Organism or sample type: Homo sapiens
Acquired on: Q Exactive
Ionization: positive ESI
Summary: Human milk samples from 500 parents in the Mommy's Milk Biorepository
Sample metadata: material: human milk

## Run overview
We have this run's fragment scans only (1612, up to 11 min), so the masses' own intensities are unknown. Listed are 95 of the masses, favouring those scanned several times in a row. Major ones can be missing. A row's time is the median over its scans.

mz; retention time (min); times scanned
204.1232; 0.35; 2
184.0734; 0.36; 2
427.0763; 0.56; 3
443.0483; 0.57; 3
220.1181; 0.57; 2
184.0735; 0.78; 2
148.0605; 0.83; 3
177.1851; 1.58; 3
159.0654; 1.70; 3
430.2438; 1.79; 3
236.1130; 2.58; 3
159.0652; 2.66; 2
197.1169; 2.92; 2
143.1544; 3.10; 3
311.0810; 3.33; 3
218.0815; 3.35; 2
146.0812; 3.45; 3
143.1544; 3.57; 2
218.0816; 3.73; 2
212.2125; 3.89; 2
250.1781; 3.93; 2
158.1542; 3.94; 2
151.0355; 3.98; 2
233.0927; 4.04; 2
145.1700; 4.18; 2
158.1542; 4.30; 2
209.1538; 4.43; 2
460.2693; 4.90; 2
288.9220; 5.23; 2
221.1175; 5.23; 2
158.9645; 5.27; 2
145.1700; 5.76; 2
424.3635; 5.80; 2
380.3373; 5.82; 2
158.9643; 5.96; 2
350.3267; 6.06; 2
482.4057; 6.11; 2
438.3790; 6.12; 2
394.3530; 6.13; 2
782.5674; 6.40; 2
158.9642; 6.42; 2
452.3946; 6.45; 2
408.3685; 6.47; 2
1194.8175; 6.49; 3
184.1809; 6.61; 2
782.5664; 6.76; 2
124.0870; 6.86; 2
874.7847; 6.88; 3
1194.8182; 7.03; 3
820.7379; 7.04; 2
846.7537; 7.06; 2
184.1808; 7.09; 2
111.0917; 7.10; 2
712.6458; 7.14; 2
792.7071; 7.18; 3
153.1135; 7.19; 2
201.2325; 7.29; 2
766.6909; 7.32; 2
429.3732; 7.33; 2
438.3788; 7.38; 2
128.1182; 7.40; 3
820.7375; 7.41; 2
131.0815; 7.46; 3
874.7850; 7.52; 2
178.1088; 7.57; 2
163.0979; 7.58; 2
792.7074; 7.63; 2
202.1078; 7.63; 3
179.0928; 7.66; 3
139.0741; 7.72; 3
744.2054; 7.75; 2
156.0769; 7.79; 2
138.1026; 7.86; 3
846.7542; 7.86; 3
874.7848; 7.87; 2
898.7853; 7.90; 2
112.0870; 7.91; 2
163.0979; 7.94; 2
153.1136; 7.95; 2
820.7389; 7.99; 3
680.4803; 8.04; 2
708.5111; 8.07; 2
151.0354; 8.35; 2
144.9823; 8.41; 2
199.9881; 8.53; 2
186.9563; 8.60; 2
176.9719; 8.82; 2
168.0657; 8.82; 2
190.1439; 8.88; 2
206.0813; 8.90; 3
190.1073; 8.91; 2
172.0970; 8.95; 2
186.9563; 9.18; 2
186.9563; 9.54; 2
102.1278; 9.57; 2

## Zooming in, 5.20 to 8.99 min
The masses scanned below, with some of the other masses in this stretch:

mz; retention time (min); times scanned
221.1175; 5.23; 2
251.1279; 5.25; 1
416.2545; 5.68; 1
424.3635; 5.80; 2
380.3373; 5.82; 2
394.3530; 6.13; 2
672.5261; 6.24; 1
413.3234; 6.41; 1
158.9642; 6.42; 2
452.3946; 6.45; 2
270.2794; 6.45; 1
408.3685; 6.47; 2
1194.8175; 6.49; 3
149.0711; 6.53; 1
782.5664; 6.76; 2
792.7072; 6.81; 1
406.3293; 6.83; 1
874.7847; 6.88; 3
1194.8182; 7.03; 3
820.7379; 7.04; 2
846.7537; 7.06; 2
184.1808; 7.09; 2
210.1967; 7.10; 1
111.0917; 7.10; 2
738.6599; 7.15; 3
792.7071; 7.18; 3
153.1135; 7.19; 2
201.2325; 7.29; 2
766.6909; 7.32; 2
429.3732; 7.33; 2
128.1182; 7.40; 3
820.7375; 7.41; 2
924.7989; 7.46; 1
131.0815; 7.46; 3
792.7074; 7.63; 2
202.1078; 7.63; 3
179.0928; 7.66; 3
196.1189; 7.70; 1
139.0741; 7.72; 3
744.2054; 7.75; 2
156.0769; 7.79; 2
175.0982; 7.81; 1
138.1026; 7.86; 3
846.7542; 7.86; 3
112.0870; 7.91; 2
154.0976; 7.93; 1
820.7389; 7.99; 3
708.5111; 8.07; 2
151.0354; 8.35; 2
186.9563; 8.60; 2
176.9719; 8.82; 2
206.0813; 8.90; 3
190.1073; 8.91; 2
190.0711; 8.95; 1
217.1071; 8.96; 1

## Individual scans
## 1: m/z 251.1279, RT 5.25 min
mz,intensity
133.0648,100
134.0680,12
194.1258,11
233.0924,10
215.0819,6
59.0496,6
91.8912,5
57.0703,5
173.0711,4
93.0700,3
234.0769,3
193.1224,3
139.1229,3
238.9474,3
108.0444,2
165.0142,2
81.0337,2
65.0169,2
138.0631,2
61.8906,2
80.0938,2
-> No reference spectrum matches. Candidate ion formulas, none certain: C14H19O4+ 0.42. Fragments with one fitting formula: 59.0496 C3H7O+.

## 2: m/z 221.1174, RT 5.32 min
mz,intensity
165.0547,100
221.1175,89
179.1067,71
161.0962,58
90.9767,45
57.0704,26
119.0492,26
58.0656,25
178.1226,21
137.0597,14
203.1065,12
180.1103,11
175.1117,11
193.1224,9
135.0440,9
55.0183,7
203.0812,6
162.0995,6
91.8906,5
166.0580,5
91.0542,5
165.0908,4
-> Composition C13H17O3+; not identified further. (p = 1.00).
Assigned peaks: 55.0183 C3H3O+; 57.0704 C4H9+; 91.0542 C7H7+; 119.0492 C8H7O+; 135.0440 C8H7O2+ (loss of C5H10O); 137.0597 C8H9O2+ (loss of C5H8O); 161.0962 C11H13O+ (loss of C2H4O2); 165.0547 C9H9O3+ (loss of C4H8); 165.0908 C10H13O2+ (loss of C3H4O); 175.1117 C12H15O+ (loss of CH2O2); 179.1067 C11H15O2+ (loss of C2H2O); 193.1224 C12H17O2+ (loss of CO); 203.1065 C13H15O2+ (loss of H2O); 221.1175 precursor

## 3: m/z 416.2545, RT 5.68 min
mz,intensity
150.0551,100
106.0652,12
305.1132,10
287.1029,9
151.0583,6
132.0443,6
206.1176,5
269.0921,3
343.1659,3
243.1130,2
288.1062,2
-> C23H34N3O4+; most likely C23H30N2O4 as [M+NH4]+. No structure assigned. (p = 0.97). Class: Benzene and substituted derivatives.
Possible structures for C23H30N2O4 [M+NH4]+ (probability): CC(C)COC(=O)Nc1ccc(Cc2ccc(NC(=O)OCC(C)C)cc2)cc1: 0.10; CC(C)(C)OC(=O)Nc1ccc(Cc2ccc(NC(=O)OC(C)(C)C)cc2)cc1: 0.09; CCC(C)OC(=O)Nc1ccc(Cc2ccc(NC(=O)OC(C)CC)cc2)cc1: 0.06; CCCCOC(=O)Nc1ccc(Cc2ccc(NC(=O)OCCCC)cc2)cc1: 0.05; CC(C)(C)OC(=O)c1cc(Cc2ccc(N)c(C(=O)OC(C)(C)C)c2)ccc1N: 0.03; other: 0.67
Assigned peaks: 106.0652 C7H8N+; 132.0443 C8H6NO+; 150.0551 C8H8NO2+; 206.1176 C12H16NO2+; 287.1029 C15H15N2O4+

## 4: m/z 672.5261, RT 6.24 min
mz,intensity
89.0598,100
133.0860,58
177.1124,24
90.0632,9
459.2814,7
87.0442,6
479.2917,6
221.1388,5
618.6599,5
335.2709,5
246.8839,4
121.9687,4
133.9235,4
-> C34H74NO11+; most likely C34H70O11 as [M+NH4]+. No structure assigned. (p = 0.90). Class: Organooxygen compounds.
Possible structures for C34H70O11 [M+NH4]+ (probability): CCCCCCCCCCCCCCOCCOCCOCCOCCOCCOCCOCCOCCOCCOCCO: 0.28; CCCCCCCCCCCCC(C)OCCOCCOCCOCCOCCOCCOCCOCCOCCOCCO (in silico): 0.05; other: 0.67
Assigned peaks: 87.0442 C4H7O2+; 89.0598 C4H9O2+; 133.0860 C6H13O3+; 177.1124 C8H17O4+; 221.1388 C10H21O5+; 459.2814 C20H43O11+

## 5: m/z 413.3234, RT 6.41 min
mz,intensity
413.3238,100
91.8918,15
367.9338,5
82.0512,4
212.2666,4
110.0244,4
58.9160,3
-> Composition C22H46NaO5+; not identified further. Another ion of the same compound would help confirm this.

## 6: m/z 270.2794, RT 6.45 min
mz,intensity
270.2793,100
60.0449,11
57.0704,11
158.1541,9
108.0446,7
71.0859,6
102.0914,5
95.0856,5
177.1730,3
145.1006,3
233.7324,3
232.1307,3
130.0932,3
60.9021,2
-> C17H36NO+; most likely C17H35NO as [M+H]+. No structure assigned. (p = 0.94).
Possible structures for C17H35NO [M+H]+ (probability): N-pentadecylacetamide, CCCCCCCCCCCCCCCNC(C)=O: 0.22; Capsi-amide, CC(=O)NCCCCCCCCCCCCC(C)C: 0.18; N-octylnonanamide, CCCCCCCCNC(=O)CCCCCCCC: 0.05; N-dodecylpentanamide, CCCCCCCCCCCCNC(=O)CCCC: 0.03; other: 0.52
Assigned peaks: 57.0704 C4H9+; 60.0449 C2H6NO+; 71.0859 C5H11+; 95.0856 C7H11+; 102.0914 C5H12NO+; 158.1541 C9H20NO+; 270.2793 precursor

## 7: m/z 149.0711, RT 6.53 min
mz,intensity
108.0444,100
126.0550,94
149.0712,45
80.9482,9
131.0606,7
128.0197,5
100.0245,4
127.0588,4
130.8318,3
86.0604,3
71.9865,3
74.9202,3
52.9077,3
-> Composition C8H9N2O+; not identified further. (p = 0.96).
Assigned peaks: 108.0444 C6H6NO+ (loss of C2H3N); 131.0606 C8H7N2+ (loss of H2O); 149.0712 precursor

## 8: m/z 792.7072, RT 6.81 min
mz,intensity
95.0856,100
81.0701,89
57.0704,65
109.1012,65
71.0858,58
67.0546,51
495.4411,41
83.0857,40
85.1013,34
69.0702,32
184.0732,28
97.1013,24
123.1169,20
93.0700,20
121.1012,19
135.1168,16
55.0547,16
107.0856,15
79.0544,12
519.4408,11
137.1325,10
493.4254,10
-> Composition C49H94NO6+; not identified further. (p = 0.99). Class: Glycerolipids.
Assigned peaks: 55.0547 C4H7+; 57.0704 C4H9+; 67.0546 C5H7+; 69.0702 C5H9+; 71.0858 C5H11+; 79.0544 C6H7+; 81.0701 C6H9+; 83.0857 C6H11+; 85.1013 C6H13+; 93.0700 C7H9+; 95.0856 C7H11+; 97.1013 C7H13+; 107.0856 C8H11+; 109.1012 C8H13+; 121.1012 C9H13+; 123.1169 C9H15+; 135.1168 C10H15+; 137.1325 C10H17+; 493.4254 C31H57O4+; 495.4411 C31H59O4+; 519.4408 C33H59O4+

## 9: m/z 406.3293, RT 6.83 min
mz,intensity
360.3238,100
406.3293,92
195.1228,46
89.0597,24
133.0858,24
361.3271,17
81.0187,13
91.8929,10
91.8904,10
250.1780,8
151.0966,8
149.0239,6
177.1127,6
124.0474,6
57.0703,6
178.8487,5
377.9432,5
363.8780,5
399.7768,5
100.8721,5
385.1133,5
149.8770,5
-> C23H45NNaO3+; most likely C23H45NO3 as [M+Na]+. No structure assigned. Another ion of the same compound would help confirm this. (p = 0.91).
Assigned peaks: 57.0703 C4H9+; 250.1780 C13H25NNaO2+; 360.3238 C22H43NNaO+ (loss of CH2O2); 406.3293 precursor

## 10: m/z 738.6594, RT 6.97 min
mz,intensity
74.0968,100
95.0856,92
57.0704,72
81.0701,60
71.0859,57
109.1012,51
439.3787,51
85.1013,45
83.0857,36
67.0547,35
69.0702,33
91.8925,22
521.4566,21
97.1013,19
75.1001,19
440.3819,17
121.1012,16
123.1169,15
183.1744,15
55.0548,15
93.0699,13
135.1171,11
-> Composition C45H88NO6+; not identified further. (p = 0.97). Class: Glycerolipids.
Assigned peaks: 55.0548 C4H7+; 57.0704 C4H9+; 67.0547 C5H7+; 69.0702 C5H9+; 71.0859 C5H11+; 81.0701 C6H9+; 83.0857 C6H11+; 85.1013 C6H13+; 93.0699 C7H9+; 95.0856 C7H11+; 97.1013 C7H13+; 109.1012 C8H13+; 121.1012 C9H13+; 123.1169 C9H15+; 135.1171 C10H15+; 183.1744 C12H23O+; 439.3787 C27H51O4+; 521.4566 C33H61O4+

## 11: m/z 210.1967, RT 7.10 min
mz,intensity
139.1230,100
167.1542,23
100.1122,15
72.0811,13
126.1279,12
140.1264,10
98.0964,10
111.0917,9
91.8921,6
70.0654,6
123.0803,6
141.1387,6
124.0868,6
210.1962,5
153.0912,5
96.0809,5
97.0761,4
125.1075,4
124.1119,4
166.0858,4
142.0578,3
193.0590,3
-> Composition C12H24N3+; not identified further. (p = 0.98).
Assigned peaks: 70.0654 C4H8N+; 72.0811 C4H10N+; 96.0809 C6H10N+; 97.0761 C5H9N2+; 98.0964 C6H12N+; 100.1122 C6H14N+; 111.0917 C6H11N2+ (loss of C6H13N); 124.0868 C6H10N3+ (loss of C6H14); 126.1279 C8H16N+ (loss of C4H8N2); 139.1230 C8H15N2+ (loss of C4H9N); 141.1387 C8H17N2+ (loss of C4H7N); 167.1542 C10H19N2+ (loss of C2H5N); 210.1962 precursor

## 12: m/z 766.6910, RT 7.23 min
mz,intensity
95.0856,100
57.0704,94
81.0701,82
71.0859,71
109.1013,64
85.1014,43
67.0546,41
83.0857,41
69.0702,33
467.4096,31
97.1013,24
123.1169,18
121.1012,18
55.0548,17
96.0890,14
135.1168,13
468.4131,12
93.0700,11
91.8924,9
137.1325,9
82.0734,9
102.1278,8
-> Best ion formula, uncertain: C47H92NO6+.
Assigned peaks: 55.0548 C4H7+; 57.0704 C4H9+; 67.0546 C5H7+; 69.0702 C5H9+; 71.0859 C5H11+; 81.0701 C6H9+; 83.0857 C6H11+; 85.1014 C6H13+; 93.0700 C7H9+; 95.0856 C7H11+; 97.1013 C7H13+; 109.1013 C8H13+; 121.1012 C9H13+; 123.1169 C9H15+; 135.1168 C10H15+; 137.1325 C10H17+; 467.4096 C29H55O4+

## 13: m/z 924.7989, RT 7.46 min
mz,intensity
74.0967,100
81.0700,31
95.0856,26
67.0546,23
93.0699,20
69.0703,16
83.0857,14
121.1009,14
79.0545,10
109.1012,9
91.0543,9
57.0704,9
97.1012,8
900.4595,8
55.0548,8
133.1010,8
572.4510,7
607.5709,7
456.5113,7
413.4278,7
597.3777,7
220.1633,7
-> Best ion formula, uncertain: C59H106NO6+. This scan alone may not settle the call. (p = 0.73).
Assigned peaks: 55.0548 C4H7+; 57.0704 C4H9+; 67.0546 C5H7+; 69.0703 C5H9+; 79.0545 C6H7+; 81.0700 C6H9+; 83.0857 C6H11+; 91.0543 C7H7+; 93.0699 C7H9+; 95.0856 C7H11+; 97.1012 C7H13+; 109.1012 C8H13+; 121.1009 C9H13+; 133.1010 C10H13+

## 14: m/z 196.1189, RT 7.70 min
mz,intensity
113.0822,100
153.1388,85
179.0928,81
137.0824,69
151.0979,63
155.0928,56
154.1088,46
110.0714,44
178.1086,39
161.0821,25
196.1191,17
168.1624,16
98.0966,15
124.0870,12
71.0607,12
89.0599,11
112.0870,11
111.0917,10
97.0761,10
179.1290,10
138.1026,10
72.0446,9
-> Composition C8H14N5O+; not identified further. (p = 0.98).
Assigned peaks: 71.0607 C3H7N2+; 72.0446 C3H6NO+; 97.0761 C5H9N2+ (loss of C3H5N3O); 98.0966 C6H12N+ (loss of C2H2N4O); 110.0714 C5H8N3+ (loss of C3H6N2O); 111.0917 C6H11N2+ (loss of C2H3N3O); 112.0870 C5H10N3+ (loss of C3H4N2O); 113.0822 C4H9N4+ (loss of C4H5NO); 124.0870 C6H10N3+ (loss of C2H4N2O); 137.0824 C6H9N4+ (loss of C2H5NO); 138.1026 C7H12N3+ (loss of CH2N2O); 151.0979 C7H11N4+ (loss of CH3NO); 154.1088 C6H12N5+ (loss of C2H2O); 155.0928 C6H11N4O+ (loss of C2H3N); 161.0821 C8H9N4+ (loss of H2O + NH3); 178.1086 C8H12N5+ (loss of H2O); 179.0928 C8H11N4O+ (loss of NH3); 196.1191 precursor

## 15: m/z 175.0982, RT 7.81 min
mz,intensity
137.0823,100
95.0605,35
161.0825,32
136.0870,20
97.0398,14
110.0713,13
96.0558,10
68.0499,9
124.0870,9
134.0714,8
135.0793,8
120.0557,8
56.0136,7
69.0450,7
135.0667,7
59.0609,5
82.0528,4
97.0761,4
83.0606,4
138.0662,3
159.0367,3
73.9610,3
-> Best ion formula, uncertain: C9H11N4+. This scan alone may not settle the call. (p = 0.82).
Assigned peaks: 59.0609 C2H7N2+; 68.0499 C4H6N+; 69.0450 C3H5N2+; 95.0605 C5H7N2+ (loss of C4H4N2); 96.0558 C4H6N3+ (loss of C5H5N); 110.0713 C5H8N3+ (loss of C4H3N); 120.0557 C6H6N3+ (loss of C3H5N); 134.0714 C7H8N3+ (loss of C2H3N); 135.0667 C6H7N4+ (loss of C3H4); 136.0870 C7H10N3+ (loss of C2HN); 137.0823 C6H9N4+ (loss of C3H2); 161.0825 C8H9N4+ (loss of CH2)

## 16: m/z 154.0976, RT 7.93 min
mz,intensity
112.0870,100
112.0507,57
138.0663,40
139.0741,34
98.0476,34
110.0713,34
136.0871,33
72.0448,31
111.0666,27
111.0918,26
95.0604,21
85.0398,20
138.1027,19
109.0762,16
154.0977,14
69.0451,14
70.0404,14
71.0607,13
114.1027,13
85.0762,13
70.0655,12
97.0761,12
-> Composition C7H12N3O+; not identified further. (p = 1.00).
Assigned peaks: 69.0451 C3H5N2+ (loss of C4H7NO); 70.0655 C4H8N+ (loss of C3H4N2O); 71.0607 C3H7N2+ (loss of C4H5NO); 72.0448 C3H6NO+ (loss of C4H6N2); 85.0398 C3H5N2O+ (loss of C4H7N); 85.0762 C4H9N2+ (loss of C3H3NO); 95.0604 C5H7N2+ (loss of C2H5NO); 97.0761 C5H9N2+ (loss of C2H3NO); 109.0762 C6H9N2+ (loss of CH3NO); 110.0713 C5H8N3+ (loss of C2H4O); 111.0918 C6H11N2+ (loss of HNCO); 112.0507 C4H6N3O+ (loss of C3H6); 112.0870 C5H10N3+ (loss of C2H2O); 136.0871 C7H10N3+ (loss of H2O); 138.0663 C6H8N3O+ (loss of CH4); 139.0741 C6H9N3O+•; 154.0977 precursor

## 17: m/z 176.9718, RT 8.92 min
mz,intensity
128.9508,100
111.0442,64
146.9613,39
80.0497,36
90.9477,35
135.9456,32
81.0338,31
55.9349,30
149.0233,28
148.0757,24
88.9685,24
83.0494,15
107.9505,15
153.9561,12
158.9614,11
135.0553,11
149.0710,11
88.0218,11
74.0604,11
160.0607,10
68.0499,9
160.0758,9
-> Likely inorganic or metal-containing ion. (p = 0.80)

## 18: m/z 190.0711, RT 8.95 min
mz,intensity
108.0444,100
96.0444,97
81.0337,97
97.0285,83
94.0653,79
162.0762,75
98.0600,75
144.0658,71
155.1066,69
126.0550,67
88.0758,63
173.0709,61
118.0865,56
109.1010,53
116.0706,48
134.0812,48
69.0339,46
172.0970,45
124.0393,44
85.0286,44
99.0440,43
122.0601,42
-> Composition C7H12NO5+; not identified further. (p = 0.98).
Assigned peaks: 69.0339 C4H5O+; 81.0337 C5H5O+; 85.0286 C4H5O2+; 88.0758 C4H10NO+; 94.0653 C6H8N+ (loss of CH4O5); 96.0444 C5H6NO+ (loss of C2H6O4); 97.0285 C5H5O2+ (loss of C2H7NO3); 98.0600 C5H8NO+ (loss of C2H4O4); 99.0440 C5H7O2+ (loss of C2H5NO3); 108.0444 C6H6NO+; 116.0706 C5H10NO2+ (loss of C2H2O3); 118.0865 C5H12NO2+ (loss of C2O3); 124.0393 C6H6NO2+; 126.0550 C6H8NO2+ (loss of CH2O2 + H2O); 134.0812 C5H12NO3+ (loss of C2O2); 144.0658 C6H10NO3+ (loss of CH2O2); 162.0762 C6H12NO4+ (loss of CO)

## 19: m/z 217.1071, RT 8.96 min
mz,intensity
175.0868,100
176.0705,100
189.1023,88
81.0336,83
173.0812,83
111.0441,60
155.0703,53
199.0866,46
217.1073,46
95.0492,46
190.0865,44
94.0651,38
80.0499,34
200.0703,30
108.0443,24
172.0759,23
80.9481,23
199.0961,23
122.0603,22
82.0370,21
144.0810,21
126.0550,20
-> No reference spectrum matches. No confident formula. Precursor loses H2O to 199.0961. Fragments with one fitting formula: 173.0812 C8H13O4+, 155.0703 C8H11O3+, 144.0810 C10H10N+, 122.0603 C7H8NO+, 111.0441 C6H7O2+, 108.0443 C6H6NO+, 95.0492 C6H7O+, 94.0651 C6H8N+, 81.0336 C5H5O+, 80.0499 C5H6N+.

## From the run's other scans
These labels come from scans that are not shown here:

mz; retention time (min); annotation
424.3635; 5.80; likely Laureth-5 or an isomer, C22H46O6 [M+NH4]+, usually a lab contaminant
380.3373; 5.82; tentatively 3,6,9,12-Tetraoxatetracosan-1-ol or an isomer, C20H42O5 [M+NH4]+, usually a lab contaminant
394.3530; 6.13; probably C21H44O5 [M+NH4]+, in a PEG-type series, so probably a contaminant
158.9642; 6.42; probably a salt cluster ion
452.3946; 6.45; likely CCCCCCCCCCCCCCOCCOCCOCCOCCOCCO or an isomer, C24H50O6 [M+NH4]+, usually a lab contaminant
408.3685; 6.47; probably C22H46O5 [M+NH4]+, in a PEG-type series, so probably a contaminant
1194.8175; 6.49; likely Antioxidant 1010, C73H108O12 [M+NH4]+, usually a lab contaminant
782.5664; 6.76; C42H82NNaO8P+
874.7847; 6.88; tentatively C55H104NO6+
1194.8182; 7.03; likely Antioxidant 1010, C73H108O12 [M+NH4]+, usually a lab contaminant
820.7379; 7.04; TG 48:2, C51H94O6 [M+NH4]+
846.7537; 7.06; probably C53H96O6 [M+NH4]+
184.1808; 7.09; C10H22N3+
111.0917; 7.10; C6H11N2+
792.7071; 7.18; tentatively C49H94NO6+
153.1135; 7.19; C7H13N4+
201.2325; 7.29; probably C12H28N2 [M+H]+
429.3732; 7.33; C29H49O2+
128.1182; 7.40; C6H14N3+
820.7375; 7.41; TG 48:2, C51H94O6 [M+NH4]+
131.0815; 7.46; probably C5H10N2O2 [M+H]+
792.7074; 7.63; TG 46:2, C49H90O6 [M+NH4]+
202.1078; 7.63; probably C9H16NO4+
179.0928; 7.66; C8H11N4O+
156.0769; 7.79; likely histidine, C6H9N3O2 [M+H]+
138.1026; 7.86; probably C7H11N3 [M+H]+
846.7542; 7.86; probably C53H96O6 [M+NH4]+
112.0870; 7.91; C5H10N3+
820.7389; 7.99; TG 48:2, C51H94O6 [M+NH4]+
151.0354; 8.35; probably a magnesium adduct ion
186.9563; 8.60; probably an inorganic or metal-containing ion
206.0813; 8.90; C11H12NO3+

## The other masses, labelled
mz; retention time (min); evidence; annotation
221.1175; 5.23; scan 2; C13H17O3+
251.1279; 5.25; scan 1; unlabelled
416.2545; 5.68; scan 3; probably C23H30N2O4 [M+NH4]+
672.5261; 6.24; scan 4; probably C34H70O11 [M+NH4]+
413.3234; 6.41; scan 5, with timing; probably [M+Na]+ of the molecule that gives 408.3685 (C22H46O5), in a PEG-type series, so probably a contaminant
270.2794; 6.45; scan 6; probably C17H35NO [M+H]+
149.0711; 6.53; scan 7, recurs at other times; C8H9N2O+ (perhaps background, or a peak's tail)
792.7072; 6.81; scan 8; C49H94NO6+
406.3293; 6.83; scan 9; probably C23H45NO3 [M+Na]+
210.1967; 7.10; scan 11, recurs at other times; C12H24N3+ (perhaps background, or a peak's tail)
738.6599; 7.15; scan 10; C45H88NO6+
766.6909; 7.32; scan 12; tentatively C47H92NO6+
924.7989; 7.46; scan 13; tentatively C59H106NO6+
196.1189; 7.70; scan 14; C8H14N5O+
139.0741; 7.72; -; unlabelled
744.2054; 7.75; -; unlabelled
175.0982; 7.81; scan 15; tentatively C9H11N4+
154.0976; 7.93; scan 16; C7H12N3O+
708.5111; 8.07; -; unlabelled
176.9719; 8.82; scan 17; probably an inorganic or metal-containing ion
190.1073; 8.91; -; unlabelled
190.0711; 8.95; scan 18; C7H12NO5+
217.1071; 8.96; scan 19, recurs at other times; unlabelled (perhaps background, or a peak's tail)

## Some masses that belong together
- At 6.47 min, 2 masses probably come from one molecule, C22H46O5, in a PEG-type series, so probably a contaminant: 408.3685 [M+NH4]+ and 413.3234 [M+Na]+.